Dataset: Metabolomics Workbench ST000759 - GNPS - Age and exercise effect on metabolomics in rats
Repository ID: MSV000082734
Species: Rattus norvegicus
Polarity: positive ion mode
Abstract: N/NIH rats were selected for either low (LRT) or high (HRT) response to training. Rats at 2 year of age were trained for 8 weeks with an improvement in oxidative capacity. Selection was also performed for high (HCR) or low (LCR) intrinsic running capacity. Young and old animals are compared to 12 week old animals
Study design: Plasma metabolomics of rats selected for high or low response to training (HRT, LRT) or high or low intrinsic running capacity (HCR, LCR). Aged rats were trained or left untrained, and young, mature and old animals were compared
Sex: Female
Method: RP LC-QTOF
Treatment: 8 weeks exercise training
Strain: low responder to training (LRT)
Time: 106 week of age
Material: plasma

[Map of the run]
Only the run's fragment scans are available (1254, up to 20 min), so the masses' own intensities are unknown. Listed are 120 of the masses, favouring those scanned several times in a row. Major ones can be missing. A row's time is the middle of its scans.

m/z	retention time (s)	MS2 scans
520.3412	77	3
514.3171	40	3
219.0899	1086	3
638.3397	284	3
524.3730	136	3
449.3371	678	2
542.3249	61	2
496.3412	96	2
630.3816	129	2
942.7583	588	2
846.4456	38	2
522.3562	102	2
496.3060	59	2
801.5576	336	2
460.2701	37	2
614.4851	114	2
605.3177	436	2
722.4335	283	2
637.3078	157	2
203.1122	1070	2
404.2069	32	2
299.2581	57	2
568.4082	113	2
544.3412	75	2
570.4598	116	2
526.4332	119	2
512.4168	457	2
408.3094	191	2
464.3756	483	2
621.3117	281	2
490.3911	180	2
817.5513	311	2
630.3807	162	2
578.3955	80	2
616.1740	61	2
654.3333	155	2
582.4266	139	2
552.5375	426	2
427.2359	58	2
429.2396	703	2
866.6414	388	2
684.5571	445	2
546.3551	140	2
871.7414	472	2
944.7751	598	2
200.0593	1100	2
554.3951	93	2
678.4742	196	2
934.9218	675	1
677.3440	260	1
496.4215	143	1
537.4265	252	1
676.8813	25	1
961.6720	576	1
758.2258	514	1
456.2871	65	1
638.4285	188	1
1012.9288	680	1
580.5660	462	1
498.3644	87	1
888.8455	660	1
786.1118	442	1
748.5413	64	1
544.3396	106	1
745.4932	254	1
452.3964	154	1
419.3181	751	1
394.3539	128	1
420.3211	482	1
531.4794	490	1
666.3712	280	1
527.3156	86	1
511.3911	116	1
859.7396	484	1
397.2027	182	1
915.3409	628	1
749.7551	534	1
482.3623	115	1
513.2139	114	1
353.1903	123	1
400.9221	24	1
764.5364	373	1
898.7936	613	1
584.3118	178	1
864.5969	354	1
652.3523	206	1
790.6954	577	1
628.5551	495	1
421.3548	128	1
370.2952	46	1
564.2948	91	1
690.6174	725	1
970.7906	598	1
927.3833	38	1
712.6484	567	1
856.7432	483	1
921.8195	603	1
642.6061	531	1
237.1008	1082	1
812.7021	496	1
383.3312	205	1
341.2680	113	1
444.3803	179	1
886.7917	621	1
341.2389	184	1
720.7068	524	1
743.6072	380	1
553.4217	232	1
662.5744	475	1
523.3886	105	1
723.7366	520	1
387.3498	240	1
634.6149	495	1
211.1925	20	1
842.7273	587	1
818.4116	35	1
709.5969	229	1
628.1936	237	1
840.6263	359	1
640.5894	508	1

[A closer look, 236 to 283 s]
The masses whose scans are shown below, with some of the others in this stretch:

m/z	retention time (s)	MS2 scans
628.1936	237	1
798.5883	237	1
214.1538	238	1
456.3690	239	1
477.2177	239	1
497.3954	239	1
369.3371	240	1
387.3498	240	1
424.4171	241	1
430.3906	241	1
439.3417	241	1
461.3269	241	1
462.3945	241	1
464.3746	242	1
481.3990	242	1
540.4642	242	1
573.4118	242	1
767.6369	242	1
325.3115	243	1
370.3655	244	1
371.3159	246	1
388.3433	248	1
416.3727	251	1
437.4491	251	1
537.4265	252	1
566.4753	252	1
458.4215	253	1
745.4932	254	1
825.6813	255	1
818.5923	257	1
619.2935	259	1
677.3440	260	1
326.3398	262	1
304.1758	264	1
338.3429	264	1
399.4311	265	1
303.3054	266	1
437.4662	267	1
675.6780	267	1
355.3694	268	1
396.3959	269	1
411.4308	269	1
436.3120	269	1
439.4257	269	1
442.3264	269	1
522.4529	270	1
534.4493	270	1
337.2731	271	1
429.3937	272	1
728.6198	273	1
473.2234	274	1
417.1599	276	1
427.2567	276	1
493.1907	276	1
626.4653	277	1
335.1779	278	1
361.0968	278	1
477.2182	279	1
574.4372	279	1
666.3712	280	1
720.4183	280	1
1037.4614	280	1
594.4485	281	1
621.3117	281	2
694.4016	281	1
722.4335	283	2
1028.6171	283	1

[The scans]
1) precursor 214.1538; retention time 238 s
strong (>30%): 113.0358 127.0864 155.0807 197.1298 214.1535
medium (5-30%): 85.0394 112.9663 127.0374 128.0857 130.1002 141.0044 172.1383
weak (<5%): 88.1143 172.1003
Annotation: Ion formula probably C10H20N3O2+.
Assigned peaks:
  214.1535 = precursor
  197.1298 = C10H17N2O2+ (loss of NH3)
  155.0807 = C7H11N2O2+ (loss of C3H9N)
  127.0864 = C6H11N2O+ (loss of C4H9NO)
  113.0358 = C4H5N2O2+
  85.0394 = C3H5N2O+

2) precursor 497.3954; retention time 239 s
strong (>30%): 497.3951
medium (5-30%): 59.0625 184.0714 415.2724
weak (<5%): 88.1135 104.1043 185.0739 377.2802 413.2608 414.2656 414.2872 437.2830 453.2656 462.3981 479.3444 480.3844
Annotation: The ion is C28H53N2O5+. Another ion of the same compound would help confirm this.

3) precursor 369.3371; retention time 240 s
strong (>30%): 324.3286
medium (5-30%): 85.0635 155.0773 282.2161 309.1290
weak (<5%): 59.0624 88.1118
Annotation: The ion is C23H45O3+. Another ion of the same compound would help confirm this.

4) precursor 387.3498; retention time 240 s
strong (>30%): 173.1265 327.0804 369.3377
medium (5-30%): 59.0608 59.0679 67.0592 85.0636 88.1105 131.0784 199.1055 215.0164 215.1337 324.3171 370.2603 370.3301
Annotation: Ion C23H47O4+, likely [M+H]+ of C23H46O4; structure open.

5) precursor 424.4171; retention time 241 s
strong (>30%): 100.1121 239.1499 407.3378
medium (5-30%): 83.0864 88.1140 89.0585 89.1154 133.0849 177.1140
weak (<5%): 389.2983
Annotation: Fragments with one fitting formula: 100.1121 C6H14N+, 83.0864 C6H11+. No formula scored well. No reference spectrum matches.

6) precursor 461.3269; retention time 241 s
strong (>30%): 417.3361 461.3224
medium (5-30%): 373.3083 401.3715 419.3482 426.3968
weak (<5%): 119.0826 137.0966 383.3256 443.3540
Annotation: Ion C26H46NaO5+, likely [M+Na]+ of C26H46O5; structure open. Another ion of the same compound would help confirm this.
Assigned peaks:
  461.3224 = precursor
  417.3361 = C25H46NaO3+ (loss of CO2)
  137.0966 = C9H13O+

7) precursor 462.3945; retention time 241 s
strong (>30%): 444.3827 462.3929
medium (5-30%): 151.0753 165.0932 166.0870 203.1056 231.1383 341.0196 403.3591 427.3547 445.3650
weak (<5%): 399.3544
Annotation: Ion C29H52NO3+; neutral C29H51NO3, RDBE 5; structure open.
Assigned peaks:
  462.3929 = precursor
  445.3650 = C29H49O3+ (loss of NH3)
  444.3827 = C29H50NO2+ (loss of H2O)
  427.3547 = C29H47O2+ (loss of H2O + NH3)
  403.3591 = C27H47O2+ (loss of C2H5NO)
  231.1383 = C15H19O2+
  203.1056 = C13H15O2+
  166.0870 = C9H12NO2+
  151.0753 = C9H11O2+

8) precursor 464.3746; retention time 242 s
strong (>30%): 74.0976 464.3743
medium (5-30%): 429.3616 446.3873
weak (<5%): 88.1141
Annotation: Ion formula probably C28H50NO4+.
Assigned peaks:
  464.3743 = precursor
  74.0976 = C4H12N+

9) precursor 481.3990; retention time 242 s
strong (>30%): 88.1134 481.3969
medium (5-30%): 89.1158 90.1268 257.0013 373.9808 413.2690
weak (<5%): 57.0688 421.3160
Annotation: Fragments with one fitting formula: 88.1134 C5H14N+, 57.0688 C4H9+. No formula scored well. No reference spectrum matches.

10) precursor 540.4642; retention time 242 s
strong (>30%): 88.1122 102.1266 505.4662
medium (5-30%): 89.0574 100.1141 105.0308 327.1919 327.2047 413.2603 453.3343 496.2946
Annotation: Fragments with one fitting formula: 102.1266 C6H16N+, 88.1122 C5H14N+. No formula scored well. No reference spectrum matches.

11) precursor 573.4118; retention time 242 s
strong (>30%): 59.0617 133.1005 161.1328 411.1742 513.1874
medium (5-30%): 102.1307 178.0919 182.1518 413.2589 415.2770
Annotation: Fragments with one fitting formula: 161.1328 C12H17+, 59.0617 C2H7N2+. No formula scored well. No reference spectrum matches.

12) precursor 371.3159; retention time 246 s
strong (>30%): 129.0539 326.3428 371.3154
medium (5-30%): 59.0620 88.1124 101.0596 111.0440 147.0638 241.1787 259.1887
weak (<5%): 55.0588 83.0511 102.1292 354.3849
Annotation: Ion C22H43O4+, likely [M+H]+ of C22H42O4; structure open. Likely class: Fatty Acyls. This scan alone may not settle the call.
Assigned peaks:
  371.3154 = precursor
  241.1787 = C14H25O3+
  129.0539 = C6H9O3+
  111.0440 = C6H7O2+
  101.0596 = C5H9O2+

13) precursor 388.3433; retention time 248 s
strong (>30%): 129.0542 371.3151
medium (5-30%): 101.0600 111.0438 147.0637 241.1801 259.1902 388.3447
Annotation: Elutes with scan 12, and the two masses fit one molecule, C22H42O4, as [M+H]+ there and [M+NH4]+ here. [M+NH4]+ of C22H42O4, probably Di(2-ethylhexyl) adipate, CCCCC(CC)COC(=O)CCCCC(=O)OCC(CC)CCCC. Likely class: Fatty Acyls.
Assigned peaks:
  388.3447 = precursor
  371.3151 = C22H43O4+ (loss of NH3)
  259.1902 = C14H27O4+
  129.0542 = C6H9O3+
  111.0438 = C6H7O2+
  101.0600 = C5H9O2+
Possible structures for C22H42O4 [M+NH4]+ (probability):
  Di(2-ethylhexyl) adipate, CCCCC(CC)COC(=O)CCCCC(=O)OCC(CC)CCCC: 0.85
  Dioctyl adipate, CCCCCCCCOC(=O)CCCCC(=O)OCCCCCCCC: 0.07
  other: 0.08

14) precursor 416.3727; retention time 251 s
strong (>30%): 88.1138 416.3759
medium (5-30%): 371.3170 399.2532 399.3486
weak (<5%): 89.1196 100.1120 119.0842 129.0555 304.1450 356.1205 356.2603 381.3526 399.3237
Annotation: Ion formula probably C24H50NO4+. This scan alone may not settle the call.

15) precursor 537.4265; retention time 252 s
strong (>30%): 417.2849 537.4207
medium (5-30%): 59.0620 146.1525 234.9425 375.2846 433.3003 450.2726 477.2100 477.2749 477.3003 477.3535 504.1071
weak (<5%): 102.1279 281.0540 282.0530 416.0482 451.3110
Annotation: Fragments with one fitting formula: 102.1279 C6H16N+. No formula scored well. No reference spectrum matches.

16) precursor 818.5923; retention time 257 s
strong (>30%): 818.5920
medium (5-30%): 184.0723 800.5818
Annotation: Ion C44H85NO10P+, likely [M+H]+ of C44H84NO10P; structure open. Likely class: Glycerophospholipids. This scan alone may not settle the call.
Assigned peaks:
  818.5920 = precursor
  800.5818 = C44H83NO9P+ (loss of H2O)
  184.0723 = C5H15NO4P+

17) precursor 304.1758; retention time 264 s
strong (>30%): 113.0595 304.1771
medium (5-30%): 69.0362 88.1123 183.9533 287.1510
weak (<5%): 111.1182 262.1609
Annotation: Ion formula probably C14H26NO6+. The call may need more than this one scan.
Assigned peaks:
  304.1771 = precursor
  287.1510 = C14H23O6+ (loss of NH3)
  113.0595 = C6H9O2+
  111.1182 = C8H15+

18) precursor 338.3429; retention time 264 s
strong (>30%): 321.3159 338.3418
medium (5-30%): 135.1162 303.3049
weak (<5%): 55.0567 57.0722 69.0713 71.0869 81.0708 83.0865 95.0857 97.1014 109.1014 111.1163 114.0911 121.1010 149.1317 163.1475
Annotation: [M+H]+ of FA 22:1 amide, C22H43NO; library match, given at the level the spectrum supports. Class: fatty acid amide.
Assigned peaks:
  338.3418 = precursor
  321.3159 = C22H41O+ (loss of NH3)
  303.3049 = C22H39+ (loss of H2O + NH3)
  163.1475 = C12H19+
  149.1317 = C11H17+
  135.1162 = C10H15+
  121.1010 = C9H13+
  114.0911 = C6H12NO+
  111.1163 = C8H15+
  109.1014 = C8H13+
  97.1014 = C7H13+
  95.0857 = C7H11+
  83.0865 = C6H11+
  81.0708 = C6H9+
  71.0869 = C5H11+
  69.0713 = C5H9+

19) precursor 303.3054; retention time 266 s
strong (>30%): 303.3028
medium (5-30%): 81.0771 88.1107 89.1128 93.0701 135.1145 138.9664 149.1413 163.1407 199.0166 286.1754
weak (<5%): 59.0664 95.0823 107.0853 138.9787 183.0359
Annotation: Fragments with one fitting formula: 93.0701 C7H9+. No formula scored well. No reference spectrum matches.

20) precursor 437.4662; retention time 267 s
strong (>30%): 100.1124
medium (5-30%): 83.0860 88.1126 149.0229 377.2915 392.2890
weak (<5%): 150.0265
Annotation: Fragments with one fitting formula: 100.1124 C6H14N+, 88.1126 C5H14N+, 83.0860 C6H11+. No formula scored well. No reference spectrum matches.

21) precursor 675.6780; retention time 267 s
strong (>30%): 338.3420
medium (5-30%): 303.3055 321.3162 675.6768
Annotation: Comes out with scan 18, and together they fit one molecule, C22H43NO, as [M+H]+ there and [2M+H]+ here. So this ion is probably C44H87N2O2+.
Assigned peaks:
  675.6768 = precursor
  338.3420 = C22H44NO+
  321.3162 = C22H41O+
  303.3055 = C22H39+

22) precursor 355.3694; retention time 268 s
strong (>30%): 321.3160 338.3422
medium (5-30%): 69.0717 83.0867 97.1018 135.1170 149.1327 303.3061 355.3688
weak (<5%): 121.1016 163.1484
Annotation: Comes out with scan 18, and together they fit one molecule, C22H43NO, as [M+H]+ there and [M+NH4]+ here. So this ion is probably C22H47N2O+.
Assigned peaks:
  355.3688 = precursor
  338.3422 = C22H44NO+ (loss of NH3)
  163.1484 = C12H19+
  149.1327 = C11H17+
  135.1170 = C10H15+
  121.1016 = C9H13+
  97.1018 = C7H13+
  83.0867 = C6H11+

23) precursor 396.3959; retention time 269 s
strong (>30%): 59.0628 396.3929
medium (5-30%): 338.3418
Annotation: Ion formula probably C24H50N3O+. Another ion of the same compound would help confirm this. Much of the strong signal is not assigned to this ion.

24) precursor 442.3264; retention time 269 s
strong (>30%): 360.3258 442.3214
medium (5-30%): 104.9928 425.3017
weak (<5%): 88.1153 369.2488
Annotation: Formula candidates: C23H44N3O5+ 0.35. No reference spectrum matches.

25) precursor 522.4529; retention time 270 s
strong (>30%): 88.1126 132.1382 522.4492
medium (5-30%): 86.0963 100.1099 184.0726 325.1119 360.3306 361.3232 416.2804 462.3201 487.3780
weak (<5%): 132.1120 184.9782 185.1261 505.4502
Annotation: Fragments with one fitting formula: 132.1382 C7H18NO+, 88.1126 C5H14N+, 86.0963 C5H12N+. No formula scored well. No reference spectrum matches.

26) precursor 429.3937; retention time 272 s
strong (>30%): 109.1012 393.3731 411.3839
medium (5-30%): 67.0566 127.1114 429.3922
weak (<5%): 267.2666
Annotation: Ion C26H53O4+, likely [M+H]+ of C26H52O4; structure open. Likely class: Fatty Acyls.
Assigned peaks:
  429.3922 = precursor
  411.3839 = C26H51O3+ (loss of H2O)
  393.3731 = C26H49O2+ (loss of 2 H2O)
  267.2666 = C18H35O+
  127.1114 = C8H15O+
  109.1012 = C8H13+

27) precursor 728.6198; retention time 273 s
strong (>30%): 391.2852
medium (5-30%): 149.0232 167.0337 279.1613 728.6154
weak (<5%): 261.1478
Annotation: Formula candidates: C46H82NO5+ 0.45. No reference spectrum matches.

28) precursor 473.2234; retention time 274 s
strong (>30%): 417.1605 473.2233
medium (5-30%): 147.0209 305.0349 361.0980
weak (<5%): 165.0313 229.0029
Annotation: Losses from the precursor: C4H8 to 417.1605. Formula candidates: C23H39O6P2+ 0.17. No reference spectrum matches.

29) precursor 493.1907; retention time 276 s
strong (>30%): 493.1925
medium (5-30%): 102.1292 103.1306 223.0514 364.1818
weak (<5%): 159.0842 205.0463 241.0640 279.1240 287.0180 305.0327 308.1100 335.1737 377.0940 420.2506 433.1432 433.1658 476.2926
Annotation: Ion formula probably C25H35O6P2+. This scan alone may not settle the call.

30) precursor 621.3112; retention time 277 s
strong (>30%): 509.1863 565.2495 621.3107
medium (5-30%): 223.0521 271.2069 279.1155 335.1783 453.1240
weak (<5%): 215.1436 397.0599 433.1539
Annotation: Ion C33H51O7P2+, likely [M+H]+ of C33H50O7P2; structure open. Likely class: Benzene and substituted derivatives.
Assigned peaks:
  621.3107 = precursor
  565.2495 = C29H43O7P2+ (loss of C4H8)
  509.1863 = C25H35O7P2+
  453.1240 = C21H27O7P2+
  433.1539 = C19H31O7P2+
  397.0599 = C17H19O7P2+
  271.2069 = C19H27O+
  223.0521 = C11H12O3P+
  215.1436 = C15H19O+

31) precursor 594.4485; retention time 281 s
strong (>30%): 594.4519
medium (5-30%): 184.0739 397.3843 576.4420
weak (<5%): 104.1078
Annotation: LPC 23:0, C31H64NO7P, [M+H]+; lysophosphatidylcholine by its class-specific fragments. The spectrum gives chain length, not branching or attachment site.
Assigned peaks:
  594.4519 = precursor
  576.4420 = C31H63NO6P+ (loss of H2O)
  397.3843 = C29H49+
  184.0739 = C5H15NO4P+
  104.1078 = C5H14NO+

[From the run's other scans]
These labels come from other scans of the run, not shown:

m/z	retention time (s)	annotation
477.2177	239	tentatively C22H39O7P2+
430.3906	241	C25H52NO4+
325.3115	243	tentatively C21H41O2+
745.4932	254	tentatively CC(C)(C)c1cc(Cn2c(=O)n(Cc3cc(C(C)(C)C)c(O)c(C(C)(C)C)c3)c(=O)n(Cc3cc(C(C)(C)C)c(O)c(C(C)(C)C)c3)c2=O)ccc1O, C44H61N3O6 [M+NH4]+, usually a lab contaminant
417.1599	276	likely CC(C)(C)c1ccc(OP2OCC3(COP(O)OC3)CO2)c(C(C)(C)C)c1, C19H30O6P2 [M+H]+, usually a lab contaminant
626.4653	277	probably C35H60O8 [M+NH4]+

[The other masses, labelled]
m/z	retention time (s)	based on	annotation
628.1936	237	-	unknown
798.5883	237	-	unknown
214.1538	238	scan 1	tentatively C10H20N3O2+
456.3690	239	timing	probably [M+NH4]+ of the molecule that gives 461.3269 (C26H46O5)
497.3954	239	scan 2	probably C28H53N2O5+
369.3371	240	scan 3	probably C23H45O3+
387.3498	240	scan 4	probably C23H46O4 [M+H]+
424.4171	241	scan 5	unknown
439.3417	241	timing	probably [M+H]+ of the molecule that gives 461.3269 (C26H46O5)
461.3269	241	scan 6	probably C26H46O5 [M+Na]+
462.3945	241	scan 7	C29H52NO3+
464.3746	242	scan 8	tentatively C28H50NO4+
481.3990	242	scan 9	unknown
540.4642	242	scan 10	unknown
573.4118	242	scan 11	unknown
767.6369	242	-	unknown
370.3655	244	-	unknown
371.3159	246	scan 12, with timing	probably [M+H]+ of the molecule that gives 388.3433 (likely Di(2-ethylhexyl) adipate), usually a lab contaminant
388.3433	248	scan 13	likely Di(2-ethylhexyl) adipate, C22H42O4 [M+NH4]+, usually a lab contaminant
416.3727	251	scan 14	tentatively C24H50NO4+
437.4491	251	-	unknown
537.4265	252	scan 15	unknown
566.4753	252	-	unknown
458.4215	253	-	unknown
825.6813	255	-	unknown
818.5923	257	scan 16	probably C44H84NO10P [M+H]+
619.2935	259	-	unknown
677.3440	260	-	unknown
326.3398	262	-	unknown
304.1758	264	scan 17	tentatively C14H26NO6+
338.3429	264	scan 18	putatively FA 22:1 amide, C22H43NO [M+H]+, usually a lab contaminant
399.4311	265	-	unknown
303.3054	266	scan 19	unknown
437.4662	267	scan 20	unknown
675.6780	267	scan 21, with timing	probably [2M+H]+ of the molecule that gives 338.3429 (putatively FA 22:1 amide), usually a lab contaminant
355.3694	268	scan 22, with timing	probably [M+NH4]+ of the molecule that gives 338.3429 (putatively FA 22:1 amide), usually a lab contaminant
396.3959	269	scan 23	tentatively C24H50N3O+ (the spectrum may be mixed)
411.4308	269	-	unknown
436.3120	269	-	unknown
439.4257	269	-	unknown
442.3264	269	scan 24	unknown
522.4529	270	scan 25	unknown
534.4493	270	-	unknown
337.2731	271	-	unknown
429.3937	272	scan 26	probably C26H52O4 [M+H]+
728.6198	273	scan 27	unknown
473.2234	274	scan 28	unknown
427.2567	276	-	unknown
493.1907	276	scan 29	tentatively C25H35O6P2+
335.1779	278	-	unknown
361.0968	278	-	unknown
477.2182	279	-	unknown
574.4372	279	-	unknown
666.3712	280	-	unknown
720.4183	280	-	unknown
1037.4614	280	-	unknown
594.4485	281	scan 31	LPC 23:0, C31H64NO7P [M+H]+
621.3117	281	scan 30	probably C33H50O7P2 [M+H]+
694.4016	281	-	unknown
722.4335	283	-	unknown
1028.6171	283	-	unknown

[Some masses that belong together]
- At 241 s, 3 masses probably come from one molecule, C26H46O5: 461.3269 [M+Na]+, 439.3417 [M+H]+ and 456.3690 [M+NH4]+.
- At 248 s, 2 masses probably come from one molecule, likely Di(2-ethylhexyl) adipate (C22H42O4), usually a lab contaminant: 388.3433 [M+NH4]+ and 371.3159 [M+H]+.
- At 264 s, 3 masses probably come from one molecule, putatively FA 22:1 amide (C22H43NO), usually a lab contaminant: 338.3429 [M+H]+, 355.3694 [M+NH4]+ and 675.6780 [2M+H]+.